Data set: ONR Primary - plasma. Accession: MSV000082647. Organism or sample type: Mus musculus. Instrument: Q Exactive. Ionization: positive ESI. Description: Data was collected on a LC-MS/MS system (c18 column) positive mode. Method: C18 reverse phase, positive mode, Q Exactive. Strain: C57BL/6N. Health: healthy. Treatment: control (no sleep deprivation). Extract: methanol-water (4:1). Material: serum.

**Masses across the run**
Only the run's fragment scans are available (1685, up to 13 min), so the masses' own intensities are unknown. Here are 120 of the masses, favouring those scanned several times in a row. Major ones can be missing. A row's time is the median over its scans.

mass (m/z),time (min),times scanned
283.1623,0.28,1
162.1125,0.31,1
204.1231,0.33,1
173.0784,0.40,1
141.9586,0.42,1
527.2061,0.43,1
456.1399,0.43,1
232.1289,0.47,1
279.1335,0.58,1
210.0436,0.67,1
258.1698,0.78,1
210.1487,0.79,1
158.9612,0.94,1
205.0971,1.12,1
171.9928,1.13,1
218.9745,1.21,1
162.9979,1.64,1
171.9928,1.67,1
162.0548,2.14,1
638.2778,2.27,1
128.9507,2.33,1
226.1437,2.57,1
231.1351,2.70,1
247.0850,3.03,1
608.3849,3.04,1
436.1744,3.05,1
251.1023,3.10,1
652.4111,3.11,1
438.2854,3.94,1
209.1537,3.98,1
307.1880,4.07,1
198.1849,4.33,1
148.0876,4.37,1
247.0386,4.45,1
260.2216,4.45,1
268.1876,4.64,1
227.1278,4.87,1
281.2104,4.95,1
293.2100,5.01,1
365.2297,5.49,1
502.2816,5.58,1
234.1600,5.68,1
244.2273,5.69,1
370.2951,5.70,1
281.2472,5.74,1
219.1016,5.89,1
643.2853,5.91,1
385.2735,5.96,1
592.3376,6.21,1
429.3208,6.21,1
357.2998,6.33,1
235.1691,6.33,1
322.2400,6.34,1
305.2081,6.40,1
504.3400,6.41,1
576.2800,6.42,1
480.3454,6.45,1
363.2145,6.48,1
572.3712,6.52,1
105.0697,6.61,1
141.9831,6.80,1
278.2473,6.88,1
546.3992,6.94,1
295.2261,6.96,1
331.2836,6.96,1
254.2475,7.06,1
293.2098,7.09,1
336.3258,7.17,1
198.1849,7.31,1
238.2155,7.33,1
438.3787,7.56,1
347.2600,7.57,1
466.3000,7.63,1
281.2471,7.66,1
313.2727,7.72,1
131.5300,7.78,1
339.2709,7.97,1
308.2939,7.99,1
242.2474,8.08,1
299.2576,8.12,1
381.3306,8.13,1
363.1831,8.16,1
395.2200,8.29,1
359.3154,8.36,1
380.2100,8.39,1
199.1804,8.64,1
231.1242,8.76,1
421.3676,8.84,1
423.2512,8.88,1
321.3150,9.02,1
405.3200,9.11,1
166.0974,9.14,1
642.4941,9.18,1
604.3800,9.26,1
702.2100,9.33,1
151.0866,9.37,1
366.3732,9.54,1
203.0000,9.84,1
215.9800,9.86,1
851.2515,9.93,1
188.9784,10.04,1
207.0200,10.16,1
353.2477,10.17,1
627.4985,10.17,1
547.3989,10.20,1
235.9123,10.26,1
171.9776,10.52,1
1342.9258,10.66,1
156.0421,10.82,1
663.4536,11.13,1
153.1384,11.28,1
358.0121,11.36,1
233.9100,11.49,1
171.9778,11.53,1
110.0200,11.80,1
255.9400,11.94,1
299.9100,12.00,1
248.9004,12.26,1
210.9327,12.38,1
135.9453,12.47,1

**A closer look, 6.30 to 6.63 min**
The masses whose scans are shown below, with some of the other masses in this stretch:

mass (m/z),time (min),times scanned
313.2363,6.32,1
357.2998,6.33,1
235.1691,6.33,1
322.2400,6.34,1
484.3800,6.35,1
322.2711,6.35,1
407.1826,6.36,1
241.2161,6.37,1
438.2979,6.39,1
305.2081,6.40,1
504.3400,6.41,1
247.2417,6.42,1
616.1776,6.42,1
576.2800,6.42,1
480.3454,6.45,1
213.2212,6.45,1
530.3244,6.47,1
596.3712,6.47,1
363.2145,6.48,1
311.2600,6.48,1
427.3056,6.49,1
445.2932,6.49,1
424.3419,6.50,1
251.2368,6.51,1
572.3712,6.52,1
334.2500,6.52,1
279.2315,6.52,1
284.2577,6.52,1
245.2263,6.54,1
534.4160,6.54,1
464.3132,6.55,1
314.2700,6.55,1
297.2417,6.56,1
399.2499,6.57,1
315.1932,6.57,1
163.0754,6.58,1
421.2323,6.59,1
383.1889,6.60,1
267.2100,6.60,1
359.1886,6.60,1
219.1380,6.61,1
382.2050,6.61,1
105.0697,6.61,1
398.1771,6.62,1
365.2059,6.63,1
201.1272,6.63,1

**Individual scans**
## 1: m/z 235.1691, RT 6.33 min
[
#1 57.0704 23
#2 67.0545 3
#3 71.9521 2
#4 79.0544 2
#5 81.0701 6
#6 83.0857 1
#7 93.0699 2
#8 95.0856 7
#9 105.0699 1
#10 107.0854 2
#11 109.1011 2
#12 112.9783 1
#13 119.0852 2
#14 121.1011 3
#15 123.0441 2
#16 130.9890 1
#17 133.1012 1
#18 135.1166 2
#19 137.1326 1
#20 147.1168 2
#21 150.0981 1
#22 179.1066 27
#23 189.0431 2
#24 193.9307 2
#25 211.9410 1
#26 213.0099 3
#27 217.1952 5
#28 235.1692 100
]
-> Ion C15H23O2+, likely [M+H]+ of C15H22O2; structure open.
Peak formulas, by exact mass:
- 57.0704 C4H9+ loss of C11H14O2
- 67.0545 C5H7+ loss of C10H16O2
- 79.0544 C6H7+ loss of C9H16O2
- 81.0701 C6H9+ loss of C9H14O2
- 93.0699 C7H9+ loss of C8H14O2
- 95.0856 C7H11+ loss of C8H12O2
- 107.0854 C8H11+ loss of C7H12O2
- 109.1011 C8H13+ loss of C7H10O2
- 119.0852 C9H11+ loss of C6H12O2
- 121.1011 C9H13+ loss of C6H10O2
- 123.0441 C7H7O2+ loss of C8H16
- 135.1166 C10H15+ loss of C5H8O2
- 147.1168 C11H15+ loss of C4H8O2
- 179.1066 C11H15O2+ loss of C4H8
- 235.1692 precursor
Chance of each structure for C15H22O2 [M+H]+:
- 3,5-Ditert-butyl-4-hydroxybenzaldehyde, CC(C)(C)c1cc(C=O)cc(C(C)(C)C)c1O (0.22)
- 3,5-Di-tert-butylsalicylaldehyde, CC(C)(C)c1cc(C=O)c(O)c(C(C)(C)C)c1 (0.13)
- 3,5-Di-tert-butylbenzoic acid, CC(C)(C)c1cc(C(=O)O)cc(C(C)(C)C)c1 (0.04)
- not listed (0.61)

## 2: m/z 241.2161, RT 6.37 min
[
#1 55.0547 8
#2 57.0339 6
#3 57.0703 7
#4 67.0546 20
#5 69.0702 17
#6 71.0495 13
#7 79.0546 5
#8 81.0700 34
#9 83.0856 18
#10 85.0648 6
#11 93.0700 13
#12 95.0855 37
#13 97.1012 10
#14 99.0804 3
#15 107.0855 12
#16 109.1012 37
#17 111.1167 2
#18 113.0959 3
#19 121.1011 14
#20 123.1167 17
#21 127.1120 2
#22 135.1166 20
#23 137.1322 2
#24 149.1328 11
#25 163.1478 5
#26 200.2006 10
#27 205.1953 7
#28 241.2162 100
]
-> Composition C15H29O2+; not identified further.
Peak formulas, by exact mass:
- 55.0547 C4H7+ loss of C11H22O2
- 57.0339 C3H5O+ loss of C12H24O
- 57.0703 C4H9+ loss of C11H20O2
- 67.0546 C5H7+ loss of C10H22O2
- 69.0702 C5H9+ loss of C10H20O2
- 71.0495 C4H7O+ loss of C11H22O
- 79.0546 C6H7+
- 81.0700 C6H9+ loss of C9H20O2
- 83.0856 C6H11+ loss of C9H18O2
- 85.0648 C5H9O+ loss of C10H20O
- 93.0700 C7H9+
- 95.0855 C7H11+ loss of C8H18O2
- 97.1012 C7H13+ loss of C8H16O2
- 99.0804 C6H11O+ loss of C9H18O
- 107.0855 C8H11+
- 109.1012 C8H13+ loss of C7H16O2
- 111.1167 C8H15+ loss of C7H14O2
- 113.0959 C7H13O+ loss of C8H16O
- 121.1011 C9H13+
- 123.1167 C9H15+ loss of C6H14O2
- 127.1120 C8H15O+ loss of C7H14O
- 137.1322 C10H17+ loss of C5H12O2
- 163.1478 C12H19+
- 205.1953 C15H25+ loss of 2 H2O
- 241.2162 precursor

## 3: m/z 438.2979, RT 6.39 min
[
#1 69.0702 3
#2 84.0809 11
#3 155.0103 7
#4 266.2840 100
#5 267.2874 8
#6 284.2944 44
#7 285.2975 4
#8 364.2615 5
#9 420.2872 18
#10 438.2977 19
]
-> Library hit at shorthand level: LPE O-16:1 | C21H44NO6P | [M+H]+. (ether lysophosphatidylethanolamine).
Peak formulas, by exact mass:
- 84.0809 C5H10N+
- 155.0103 C3H8O5P+
- 266.2840 C18H36N+ loss of C3H9O6P
- 284.2944 C18H38NO+ loss of C3H7O5P
- 364.2615 C18H39NO4P+ loss of C3H6O2
- 420.2872 C21H43NO5P+ loss of H2O
- 438.2977 precursor

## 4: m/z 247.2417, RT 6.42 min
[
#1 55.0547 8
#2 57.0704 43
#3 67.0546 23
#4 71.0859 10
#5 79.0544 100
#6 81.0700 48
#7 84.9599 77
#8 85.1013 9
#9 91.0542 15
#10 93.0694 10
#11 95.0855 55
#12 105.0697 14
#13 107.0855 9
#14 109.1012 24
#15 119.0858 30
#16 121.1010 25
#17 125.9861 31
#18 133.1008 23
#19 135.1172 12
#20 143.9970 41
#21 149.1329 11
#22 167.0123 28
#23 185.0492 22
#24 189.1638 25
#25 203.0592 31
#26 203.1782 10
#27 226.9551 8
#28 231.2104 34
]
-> Composition C18H31+; not identified further.
Peak formulas, by exact mass:
- 55.0547 C4H7+ loss of C14H24
- 57.0704 C4H9+ loss of C14H22
- 67.0546 C5H7+ loss of C13H24
- 71.0859 C5H11+ loss of C13H20
- 79.0544 C6H7+ loss of C12H24
- 81.0700 C6H9+ loss of C12H22
- 85.1013 C6H13+ loss of C12H18
- 91.0542 C7H7+ loss of C11H24
- 93.0694 C7H9+ loss of C11H22
- 95.0855 C7H11+ loss of C11H20
- 105.0697 C8H9+ loss of C10H22
- 107.0855 C8H11+ loss of C10H20
- 109.1012 C8H13+ loss of C10H18
- 119.0858 C9H11+ loss of C9H20
- 121.1010 C9H13+ loss of C9H18
- 133.1008 C10H13+ loss of C8H18
- 135.1172 C10H15+ loss of C8H16
- 149.1329 C11H17+ loss of C7H14
- 189.1638 C14H21+ loss of C4H10
- 231.2104 C17H27+ loss of CH4

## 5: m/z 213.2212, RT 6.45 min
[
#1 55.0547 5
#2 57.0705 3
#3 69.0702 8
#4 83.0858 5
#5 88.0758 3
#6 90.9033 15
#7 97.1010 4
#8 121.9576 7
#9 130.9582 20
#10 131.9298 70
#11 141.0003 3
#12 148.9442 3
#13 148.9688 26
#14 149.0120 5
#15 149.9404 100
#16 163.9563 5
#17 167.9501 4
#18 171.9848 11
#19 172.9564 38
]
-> Ion formula probably C14H29O+. Another ion of the same compound would help confirm this. Much of the strong signal is not assigned to this ion.

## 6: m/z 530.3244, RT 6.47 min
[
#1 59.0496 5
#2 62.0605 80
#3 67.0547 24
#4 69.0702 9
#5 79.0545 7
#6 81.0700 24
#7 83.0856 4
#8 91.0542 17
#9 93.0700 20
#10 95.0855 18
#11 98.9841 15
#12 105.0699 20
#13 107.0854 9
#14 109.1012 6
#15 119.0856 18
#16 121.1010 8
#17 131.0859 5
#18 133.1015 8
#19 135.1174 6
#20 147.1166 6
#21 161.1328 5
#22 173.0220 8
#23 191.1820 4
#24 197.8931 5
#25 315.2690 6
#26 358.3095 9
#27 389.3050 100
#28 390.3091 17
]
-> Fragments are those of a lysophosphatidylethanolamine. Mass fits LPE 22:4, C27H48NO7P, as [M+H]+.
Peak formulas, by exact mass:
- 59.0496 C3H7O+
- 62.0605 C2H8NO+
- 67.0547 C5H7+
- 69.0702 C5H9+
- 79.0545 C6H7+
- 81.0700 C6H9+
- 91.0542 C7H7+
- 93.0700 C7H9+
- 95.0855 C7H11+
- 98.9841 H4O4P+
- 105.0699 C8H9+
- 107.0854 C8H11+
- 109.1012 C8H13+
- 119.0856 C9H11+
- 121.1010 C9H13+
- 131.0859 C10H11+
- 133.1015 C10H13+
- 135.1174 C10H15+
- 147.1166 C11H15+
- 161.1328 C12H17+
- 315.2690 C22H35O+
- 358.3095 C24H40NO+ loss of C3H9O6P
- 389.3050 C25H41O3+ loss of C2H8NO4P

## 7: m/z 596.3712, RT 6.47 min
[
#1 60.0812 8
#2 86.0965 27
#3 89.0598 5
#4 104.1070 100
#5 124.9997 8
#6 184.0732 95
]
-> Fragments are those of a lysophosphatidylcholine. Mass fits LPC 24:6, C32H54NO7P, as [M+H]+.
Peak formulas, by exact mass:
- 60.0812 C3H10N+
- 86.0965 C5H12N+
- 104.1070 C5H14NO+
- 124.9997 C2H6O4P+
- 184.0732 C5H15NO4P+

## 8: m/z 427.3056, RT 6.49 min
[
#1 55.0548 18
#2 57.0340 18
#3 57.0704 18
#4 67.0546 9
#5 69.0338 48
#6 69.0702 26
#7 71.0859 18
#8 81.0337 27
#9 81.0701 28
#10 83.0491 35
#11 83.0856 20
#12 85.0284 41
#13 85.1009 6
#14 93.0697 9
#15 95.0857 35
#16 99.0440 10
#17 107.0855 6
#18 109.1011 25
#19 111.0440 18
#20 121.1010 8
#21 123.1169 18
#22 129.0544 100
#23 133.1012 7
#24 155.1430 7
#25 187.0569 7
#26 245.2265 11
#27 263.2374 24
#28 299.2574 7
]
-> Composition C24H43O6+; not identified further.
Peak formulas, by exact mass:
- 55.0548 C4H7+
- 57.0340 C3H5O+
- 57.0704 C4H9+
- 67.0546 C5H7+
- 69.0338 C4H5O+
- 69.0702 C5H9+
- 71.0859 C5H11+
- 81.0337 C5H5O+
- 81.0701 C6H9+
- 83.0491 C5H7O+
- 83.0856 C6H11+
- 85.0284 C4H5O2+
- 85.1009 C6H13+
- 93.0697 C7H9+
- 95.0857 C7H11+
- 99.0440 C5H7O2+
- 107.0855 C8H11+
- 109.1011 C8H13+
- 111.0440 C6H7O2+
- 121.1010 C9H13+
- 123.1169 C9H15+
- 129.0544 C6H9O3+
- 133.1012 C10H13+
- 155.1430 C10H19O+
- 245.2265 C18H29+ loss of C6H14O6
- 263.2374 C18H31O+ loss of C6H12O5
- 299.2574 C18H35O3+ loss of C6H8O3
Chance of each structure:
- CCCCCC=CCC=CCCCCCCCC(=O)OC(CO)C1OCC(O)C1O as [M+H]+ (0.09)
- CCCCCCC(O)CC=CCCCCCCCC(=O)OC(CO)C1OCC(O)C1O as [M+H-H2O]+ (0.04)
- not listed (0.87)

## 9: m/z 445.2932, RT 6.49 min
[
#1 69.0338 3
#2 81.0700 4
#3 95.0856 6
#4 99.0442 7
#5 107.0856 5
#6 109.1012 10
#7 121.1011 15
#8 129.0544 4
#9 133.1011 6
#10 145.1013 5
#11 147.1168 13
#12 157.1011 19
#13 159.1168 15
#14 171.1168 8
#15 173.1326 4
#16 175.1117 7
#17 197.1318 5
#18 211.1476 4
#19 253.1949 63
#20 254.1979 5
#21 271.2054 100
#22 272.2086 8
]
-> Composition C27H41O5+; not identified further. Likely class: Steroids and steroid derivatives.
Peak formulas, by exact mass:
- 81.0700 C6H9+
- 95.0856 C7H11+
- 99.0442 C5H7O2+
- 107.0856 C8H11+
- 109.1012 C8H13+
- 121.1011 C9H13+
- 133.1011 C10H13+
- 145.1013 C11H13+
- 147.1168 C11H15+
- 157.1011 C12H13+
- 159.1168 C12H15+
- 171.1168 C13H15+
- 175.1117 C12H15O+
- 197.1318 C15H17+
- 253.1949 C19H25+ loss of C8H16O5
- 271.2054 C19H27O+ loss of C8H14O4

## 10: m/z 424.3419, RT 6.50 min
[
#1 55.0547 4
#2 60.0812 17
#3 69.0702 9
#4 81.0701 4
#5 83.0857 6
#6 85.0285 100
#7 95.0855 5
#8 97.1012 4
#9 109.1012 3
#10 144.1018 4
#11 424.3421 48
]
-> Composition C25H46NO4+; not identified further.
Peak formulas, by exact mass:
- 60.0812 C3H10N+
- 69.0702 C5H9+
- 83.0857 C6H11+
- 85.0285 C4H5O2+
- 95.0855 C7H11+
- 424.3421 precursor

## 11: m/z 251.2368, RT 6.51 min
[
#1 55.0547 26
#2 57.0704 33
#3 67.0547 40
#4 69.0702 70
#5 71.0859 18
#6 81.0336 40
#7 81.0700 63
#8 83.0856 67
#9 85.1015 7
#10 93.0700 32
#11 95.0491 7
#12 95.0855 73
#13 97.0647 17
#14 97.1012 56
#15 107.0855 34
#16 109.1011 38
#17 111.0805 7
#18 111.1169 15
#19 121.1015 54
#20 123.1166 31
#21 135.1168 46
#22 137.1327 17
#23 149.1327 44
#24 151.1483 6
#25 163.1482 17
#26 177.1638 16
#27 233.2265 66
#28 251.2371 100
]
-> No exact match. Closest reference: FA 18:1 ([M+H-H2O]+ 265.2526), shifted by -14.0157 (-CH2). (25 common, 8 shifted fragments) That gives C17H31O+.
Peak formulas, by exact mass:
- 55.0547 C4H7+ loss of C13H24O
- 57.0704 C4H9+ loss of C13H22O
- 67.0547 C5H7+ loss of C12H24O
- 69.0702 C5H9+ loss of C12H22O
- 71.0859 C5H11+ loss of C12H20O
- 81.0700 C6H9+ loss of C11H22O
- 83.0856 C6H11+ loss of C11H20O
- 85.1015 C6H13+ loss of C11H18O
- 93.0700 C7H9+ loss of C10H22O
- 95.0855 C7H11+ loss of C10H20O
- 97.0647 C6H9O+ loss of C11H22
- 97.1012 C7H13+ loss of C10H18O
- 107.0855 C8H11+ loss of C9H20O
- 109.1011 C8H13+ loss of C9H18O
- 111.0805 C7H11O+ loss of C10H20
- 111.1169 C8H15+ loss of C9H16O
- 121.1015 C9H13+ loss of C8H18O
- 123.1166 C9H15+ loss of C8H16O
- 135.1168 C10H15+ loss of C7H16O
- 137.1327 C10H17+ loss of C7H14O
- 149.1327 C11H17+ loss of C6H14O
- 151.1483 C11H19+ loss of C6H12O
- 163.1482 C12H19+ loss of C5H12O
- 177.1638 C13H21+ loss of C4H10O
- 233.2265 C17H29+ loss of H2O
- 251.2371 precursor

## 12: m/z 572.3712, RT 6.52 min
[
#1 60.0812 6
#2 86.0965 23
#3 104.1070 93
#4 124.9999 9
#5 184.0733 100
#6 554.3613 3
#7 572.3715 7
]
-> LPC 22:4, C30H54NO7P, [M+H]+; lysophosphatidylcholine by its class-specific fragments.
Peak formulas, by exact mass:
- 60.0812 C3H10N+
- 86.0965 C5H12N+
- 104.1070 C5H14NO+
- 124.9999 C2H6O4P+
- 184.0733 C5H15NO4P+
- 572.3715 precursor

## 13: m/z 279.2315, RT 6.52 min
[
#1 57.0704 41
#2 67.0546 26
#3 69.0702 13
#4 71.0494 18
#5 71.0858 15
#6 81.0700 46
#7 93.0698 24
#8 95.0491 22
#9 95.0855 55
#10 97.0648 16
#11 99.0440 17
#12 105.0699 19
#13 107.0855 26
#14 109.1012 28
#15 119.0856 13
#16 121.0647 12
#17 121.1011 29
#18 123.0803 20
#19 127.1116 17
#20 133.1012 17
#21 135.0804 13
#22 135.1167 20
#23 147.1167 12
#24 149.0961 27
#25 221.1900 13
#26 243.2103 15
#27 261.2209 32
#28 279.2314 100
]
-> Composition C18H31O2+; not identified further. Likely class: Fatty Acyls.
Peak formulas, by exact mass:
- 57.0704 C4H9+
- 67.0546 C5H7+
- 69.0702 C5H9+
- 71.0494 C4H7O+
- 71.0858 C5H11+
- 81.0700 C6H9+ loss of C12H22O2
- 93.0698 C7H9+ loss of C11H22O2
- 95.0491 C6H7O+ loss of C12H24O
- 95.0855 C7H11+ loss of C11H20O2
- 97.0648 C6H9O+ loss of C12H22O
- 99.0440 C5H7O2+ loss of C13H24
- 105.0699 C8H9+ loss of C10H22O2
- 107.0855 C8H11+ loss of C10H20O2
- 109.1012 C8H13+ loss of C10H18O2
- 119.0856 C9H11+ loss of C9H20O2
- 121.0647 C8H9O+ loss of C10H22O
- 121.1011 C9H13+ loss of C9H18O2
- 123.0803 C8H11O+ loss of C10H20O
- 127.1116 C8H15O+ loss of C10H16O
- 133.1012 C10H13+ loss of C8H18O2
- 135.0804 C9H11O+ loss of C9H20O
- 135.1167 C10H15+ loss of C8H16O2
- 147.1167 C11H15+ loss of C7H16O2
- 149.0961 C10H13O+ loss of C8H18O
- 221.1900 C15H25O+ loss of C3H6O
- 243.2103 C18H27+ loss of 2 H2O
- 261.2209 C18H29O+ loss of H2O
- 279.2314 precursor

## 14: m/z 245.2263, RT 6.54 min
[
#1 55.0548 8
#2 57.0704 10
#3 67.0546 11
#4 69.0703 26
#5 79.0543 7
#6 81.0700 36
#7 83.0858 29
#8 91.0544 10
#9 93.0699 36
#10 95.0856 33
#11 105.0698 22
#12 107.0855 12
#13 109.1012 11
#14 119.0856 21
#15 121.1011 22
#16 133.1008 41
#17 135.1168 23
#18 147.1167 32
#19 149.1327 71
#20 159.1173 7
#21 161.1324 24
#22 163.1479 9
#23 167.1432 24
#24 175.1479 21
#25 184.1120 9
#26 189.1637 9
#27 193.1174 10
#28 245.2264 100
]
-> Composition C18H29+; not identified further.
Peak formulas, by exact mass:
- 55.0548 C4H7+ loss of C14H22
- 57.0704 C4H9+ loss of C14H20
- 67.0546 C5H7+ loss of C13H22
- 69.0703 C5H9+ loss of C13H20
- 79.0543 C6H7+ loss of C12H22
- 81.0700 C6H9+ loss of C12H20
- 83.0858 C6H11+ loss of C12H18
- 91.0544 C7H7+ loss of C11H22
- 93.0699 C7H9+ loss of C11H20
- 95.0856 C7H11+ loss of C11H18
- 105.0698 C8H9+ loss of C10H20
- 107.0855 C8H11+ loss of C10H18
- 109.1012 C8H13+ loss of C10H16
- 119.0856 C9H11+ loss of C9H18
- 121.1011 C9H13+ loss of C9H16
- 133.1008 C10H13+ loss of C8H16
- 135.1168 C10H15+ loss of C8H14
- 147.1167 C11H15+ loss of C7H14
- 149.1327 C11H17+ loss of C7H12
- 159.1173 C12H15+ loss of C6H14
- 161.1324 C12H17+ loss of C6H12
- 163.1479 C12H19+ loss of C6H10
- 175.1479 C13H19+ loss of C5H10
- 189.1637 C14H21+ loss of C4H8
- 245.2264 precursor

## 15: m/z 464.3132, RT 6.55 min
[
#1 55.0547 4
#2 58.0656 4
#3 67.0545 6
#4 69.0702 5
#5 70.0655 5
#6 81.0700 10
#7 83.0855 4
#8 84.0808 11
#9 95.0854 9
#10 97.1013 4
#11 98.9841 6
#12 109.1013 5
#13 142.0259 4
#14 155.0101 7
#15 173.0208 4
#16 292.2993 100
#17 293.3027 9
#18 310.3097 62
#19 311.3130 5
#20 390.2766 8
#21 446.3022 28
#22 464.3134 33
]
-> Ion C23H47NO6P+, likely [M+H]+ of C23H46NO6P; structure open. Likely class: Glycerophospholipids.
Peak formulas, by exact mass:
- 58.0656 C3H8N+
- 67.0545 C5H7+
- 69.0702 C5H9+
- 70.0655 C4H8N+
- 81.0700 C6H9+
- 84.0808 C5H10N+
- 95.0854 C7H11+
- 97.1013 C7H13+
- 98.9841 H4O4P+
- 109.1013 C8H13+
- 155.0101 C3H8O5P+
- 292.2993 C20H38N+ loss of C3H9O6P
- 310.3097 C20H40NO+ loss of C3H7O5P
- 390.2766 C20H41NO4P+ loss of C3H6O2
- 446.3022 C23H45NO5P+ loss of H2O
- 464.3134 precursor
Chance of each structure for C23H46NO6P [M+H]+:
- CCCCCC=CCC=CCCCCCCCCNCCOP(=O)(O)OCC(O)CO (in silico) (0.13)
- not listed (0.87)

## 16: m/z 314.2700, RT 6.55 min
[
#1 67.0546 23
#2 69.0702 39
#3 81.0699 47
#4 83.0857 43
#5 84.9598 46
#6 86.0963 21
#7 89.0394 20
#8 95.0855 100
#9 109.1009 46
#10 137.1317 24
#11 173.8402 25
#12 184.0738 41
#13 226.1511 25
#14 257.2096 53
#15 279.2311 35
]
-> Low-mass fragments fit 109.1009 C8H13+, 95.0855 C7H11+, 86.0963 C5H12N+, 83.0857 C6H11+, 81.0699 C6H9+, 69.0702 C5H9+, 67.0546 C5H7+.

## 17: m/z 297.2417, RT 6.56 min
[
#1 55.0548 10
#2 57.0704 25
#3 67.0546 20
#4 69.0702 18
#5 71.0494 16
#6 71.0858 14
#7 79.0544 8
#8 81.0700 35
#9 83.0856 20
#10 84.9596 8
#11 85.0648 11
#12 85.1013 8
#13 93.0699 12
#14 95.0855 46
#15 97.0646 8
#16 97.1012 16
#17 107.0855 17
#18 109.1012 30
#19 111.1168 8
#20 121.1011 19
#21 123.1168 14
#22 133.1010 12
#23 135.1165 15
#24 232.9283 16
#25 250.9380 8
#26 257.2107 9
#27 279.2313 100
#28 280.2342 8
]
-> Composition C18H33O3+; not identified further.
Peak formulas, by exact mass:
- 55.0548 C4H7+
- 57.0704 C4H9+
- 67.0546 C5H7+
- 69.0702 C5H9+
- 71.0494 C4H7O+
- 71.0858 C5H11+
- 79.0544 C6H7+
- 81.0700 C6H9+
- 83.0856 C6H11+
- 85.0648 C5H9O+
- 85.1013 C6H13+
- 93.0699 C7H9+
- 95.0855 C7H11+
- 97.0646 C6H9O+
- 97.1012 C7H13+
- 107.0855 C8H11+ loss of C10H22O3
- 109.1012 C8H13+ loss of C10H20O3
- 111.1168 C8H15+ loss of C10H18O3
- 121.1011 C9H13+ loss of C9H20O3
- 123.1168 C9H15+ loss of C9H18O3
- 133.1010 C10H13+
- 135.1165 C10H15+ loss of C8H18O3
- 257.2107 C15H29O3+ loss of C3H4
- 279.2313 C18H31O2+ loss of H2O

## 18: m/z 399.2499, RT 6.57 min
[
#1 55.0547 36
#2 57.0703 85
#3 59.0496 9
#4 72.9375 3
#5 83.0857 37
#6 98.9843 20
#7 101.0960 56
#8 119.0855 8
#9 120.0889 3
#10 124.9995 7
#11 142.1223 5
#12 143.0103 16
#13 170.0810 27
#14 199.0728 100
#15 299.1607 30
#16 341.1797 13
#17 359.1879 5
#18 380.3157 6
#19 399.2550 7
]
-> Tri(butoxyethyl)phosphate, CCCCOCCOP(=O)(OCCOCCCC)OCCOCCCC; C18H39O7P, [M+H]+. No standard was run. Likely class: Organic phosphoric acids and derivatives.
Peak formulas, by exact mass:
- 55.0547 C4H7+
- 57.0703 C4H9+
- 59.0496 C3H7O+
- 83.0857 C6H11+
- 98.9843 H4O4P+
- 101.0960 C6H13O+
- 119.0855 C9H11+
- 124.9995 C2H6O4P+
- 143.0103 C2H8O5P+
- 199.0728 C6H16O5P+
- 299.1607 C12H28O6P+ loss of C6H12O
- 399.2550 precursor
Chance of each structure for C18H39O7P [M+H]+:
- Tri(butoxyethyl)phosphate, CCCCOCCOP(=O)(OCCOCCCC)OCCOCCCC (0.95)
- not listed (0.05)

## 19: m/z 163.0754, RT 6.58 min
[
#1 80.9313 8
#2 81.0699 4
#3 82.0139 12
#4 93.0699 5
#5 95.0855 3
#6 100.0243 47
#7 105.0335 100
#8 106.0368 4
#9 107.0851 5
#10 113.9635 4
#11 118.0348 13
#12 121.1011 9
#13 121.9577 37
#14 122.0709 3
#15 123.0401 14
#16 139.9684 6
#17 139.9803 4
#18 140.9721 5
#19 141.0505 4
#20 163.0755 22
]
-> Composition C10H11O2+; not identified further.

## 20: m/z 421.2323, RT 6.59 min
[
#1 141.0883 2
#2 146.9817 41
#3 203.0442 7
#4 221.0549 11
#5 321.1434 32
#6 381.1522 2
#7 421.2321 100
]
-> Elutes with scan 18, and together they fit one molecule, C18H39O7P, as [M+H]+ there and [M+Na]+ here. That would make the ion C18H39NaO7P+.
Peak formulas, by exact mass:
- 141.0883 C6H14NaO2+
- 146.9817 C2H5NaO4P+
- 203.0442 C6H13NaO4P+
- 221.0549 C6H15NaO5P+
- 321.1434 C12H27NaO6P+ loss of C6H12O
- 421.2321 precursor
Chance of each structure for C18H39O7P [M+Na]+:
- Tri(butoxyethyl)phosphate, CCCCOCCOP(=O)(OCCOCCCC)OCCOCCCC (0.17)
- not listed (0.83)

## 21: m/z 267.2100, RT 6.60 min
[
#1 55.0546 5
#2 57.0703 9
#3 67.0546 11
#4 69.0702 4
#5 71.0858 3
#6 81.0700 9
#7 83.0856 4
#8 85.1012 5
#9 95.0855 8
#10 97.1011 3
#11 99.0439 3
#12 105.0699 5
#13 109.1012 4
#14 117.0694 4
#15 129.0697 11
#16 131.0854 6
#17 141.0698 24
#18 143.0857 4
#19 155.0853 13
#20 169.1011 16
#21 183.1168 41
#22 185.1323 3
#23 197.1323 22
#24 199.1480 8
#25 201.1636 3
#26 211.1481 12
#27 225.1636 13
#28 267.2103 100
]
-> Composition C20H27+; not identified further.
Peak formulas, by exact mass:
- 55.0546 C4H7+
- 57.0703 C4H9+
- 67.0546 C5H7+
- 69.0702 C5H9+ loss of C15H18
- 71.0858 C5H11+ loss of C15H16
- 81.0700 C6H9+ loss of C14H18
- 83.0856 C6H11+ loss of C14H16
- 85.1012 C6H13+ loss of C14H14
- 95.0855 C7H11+ loss of C13H16
- 97.1011 C7H13+ loss of C13H14
- 105.0699 C8H9+ loss of C12H18
- 109.1012 C8H13+ loss of C12H14
- 117.0694 C9H9+ loss of C11H18
- 129.0697 C10H9+ loss of C10H18
- 131.0854 C10H11+ loss of C10H16
- 141.0698 C11H9+ loss of C9H18
- 143.0857 C11H11+ loss of C9H16
- 155.0853 C12H11+ loss of C8H16
- 169.1011 C13H13+ loss of C7H14
- 183.1168 C14H15+ loss of C6H12
- 185.1323 C14H17+ loss of C6H10
- 197.1323 C15H17+ loss of C5H10
- 199.1480 C15H19+ loss of C5H8
- 201.1636 C15H21+ loss of C5H6
- 211.1481 C16H19+ loss of C4H8
- 225.1636 C17H21+ loss of C3H6
- 267.2103 precursor

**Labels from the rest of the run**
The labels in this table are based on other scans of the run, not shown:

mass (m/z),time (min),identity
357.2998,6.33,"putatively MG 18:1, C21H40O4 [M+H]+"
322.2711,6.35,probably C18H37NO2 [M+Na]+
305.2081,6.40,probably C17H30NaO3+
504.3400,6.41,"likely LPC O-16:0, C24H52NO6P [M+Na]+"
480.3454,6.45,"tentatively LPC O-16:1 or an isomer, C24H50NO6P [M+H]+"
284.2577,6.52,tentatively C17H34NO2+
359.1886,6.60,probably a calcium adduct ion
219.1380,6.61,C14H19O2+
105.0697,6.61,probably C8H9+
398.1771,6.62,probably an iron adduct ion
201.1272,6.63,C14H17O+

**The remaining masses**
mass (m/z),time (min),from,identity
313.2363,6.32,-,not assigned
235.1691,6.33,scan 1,probably C15H22O2 [M+H]+
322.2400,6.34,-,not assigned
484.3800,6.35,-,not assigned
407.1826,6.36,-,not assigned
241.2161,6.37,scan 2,C15H29O2+
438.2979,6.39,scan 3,"putatively LPE O-16:1, C21H44NO6P [M+H]+"
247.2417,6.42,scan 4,C18H31+
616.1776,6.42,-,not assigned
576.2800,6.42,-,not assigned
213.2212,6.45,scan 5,tentatively C14H29O+ (the spectrum may be mixed)
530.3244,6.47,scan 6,"LPE 22:4, C27H48NO7P [M+H]+"
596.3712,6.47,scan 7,"LPC 24:6, C32H54NO7P [M+H]+"
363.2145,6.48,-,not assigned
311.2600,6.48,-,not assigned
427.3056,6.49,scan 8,C24H43O6+
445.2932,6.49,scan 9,C27H41O5+
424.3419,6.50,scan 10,C25H46NO4+
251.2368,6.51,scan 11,C17H31O+
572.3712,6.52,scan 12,"LPC 22:4, C30H54NO7P [M+H]+"
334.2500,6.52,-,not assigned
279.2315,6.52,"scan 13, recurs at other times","C18H31O2+ (perhaps background, or a peak's tail)"
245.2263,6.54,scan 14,C18H29+
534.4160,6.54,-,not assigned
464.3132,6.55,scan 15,probably C23H46NO6P [M+H]+
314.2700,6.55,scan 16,not assigned
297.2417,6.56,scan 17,C18H33O3+
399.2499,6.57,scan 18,"Tri(butoxyethyl)phosphate, C18H39O7P [M+H]+, usually a lab contaminant"
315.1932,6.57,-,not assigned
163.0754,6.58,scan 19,probably C10H11O2+
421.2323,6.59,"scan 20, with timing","probably [M+Na]+ of the molecule that gives 399.2499 (Tri(butoxyethyl)phosphate), usually a lab contaminant"
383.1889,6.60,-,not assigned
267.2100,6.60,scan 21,C20H27+
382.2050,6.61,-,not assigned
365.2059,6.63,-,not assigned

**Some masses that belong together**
- At 6.57 min, 2 masses probably come from one molecule, Tri(butoxyethyl)phosphate (C18H39O7P), usually a lab contaminant: 399.2499 [M+H]+ and 421.2323 [M+Na]+.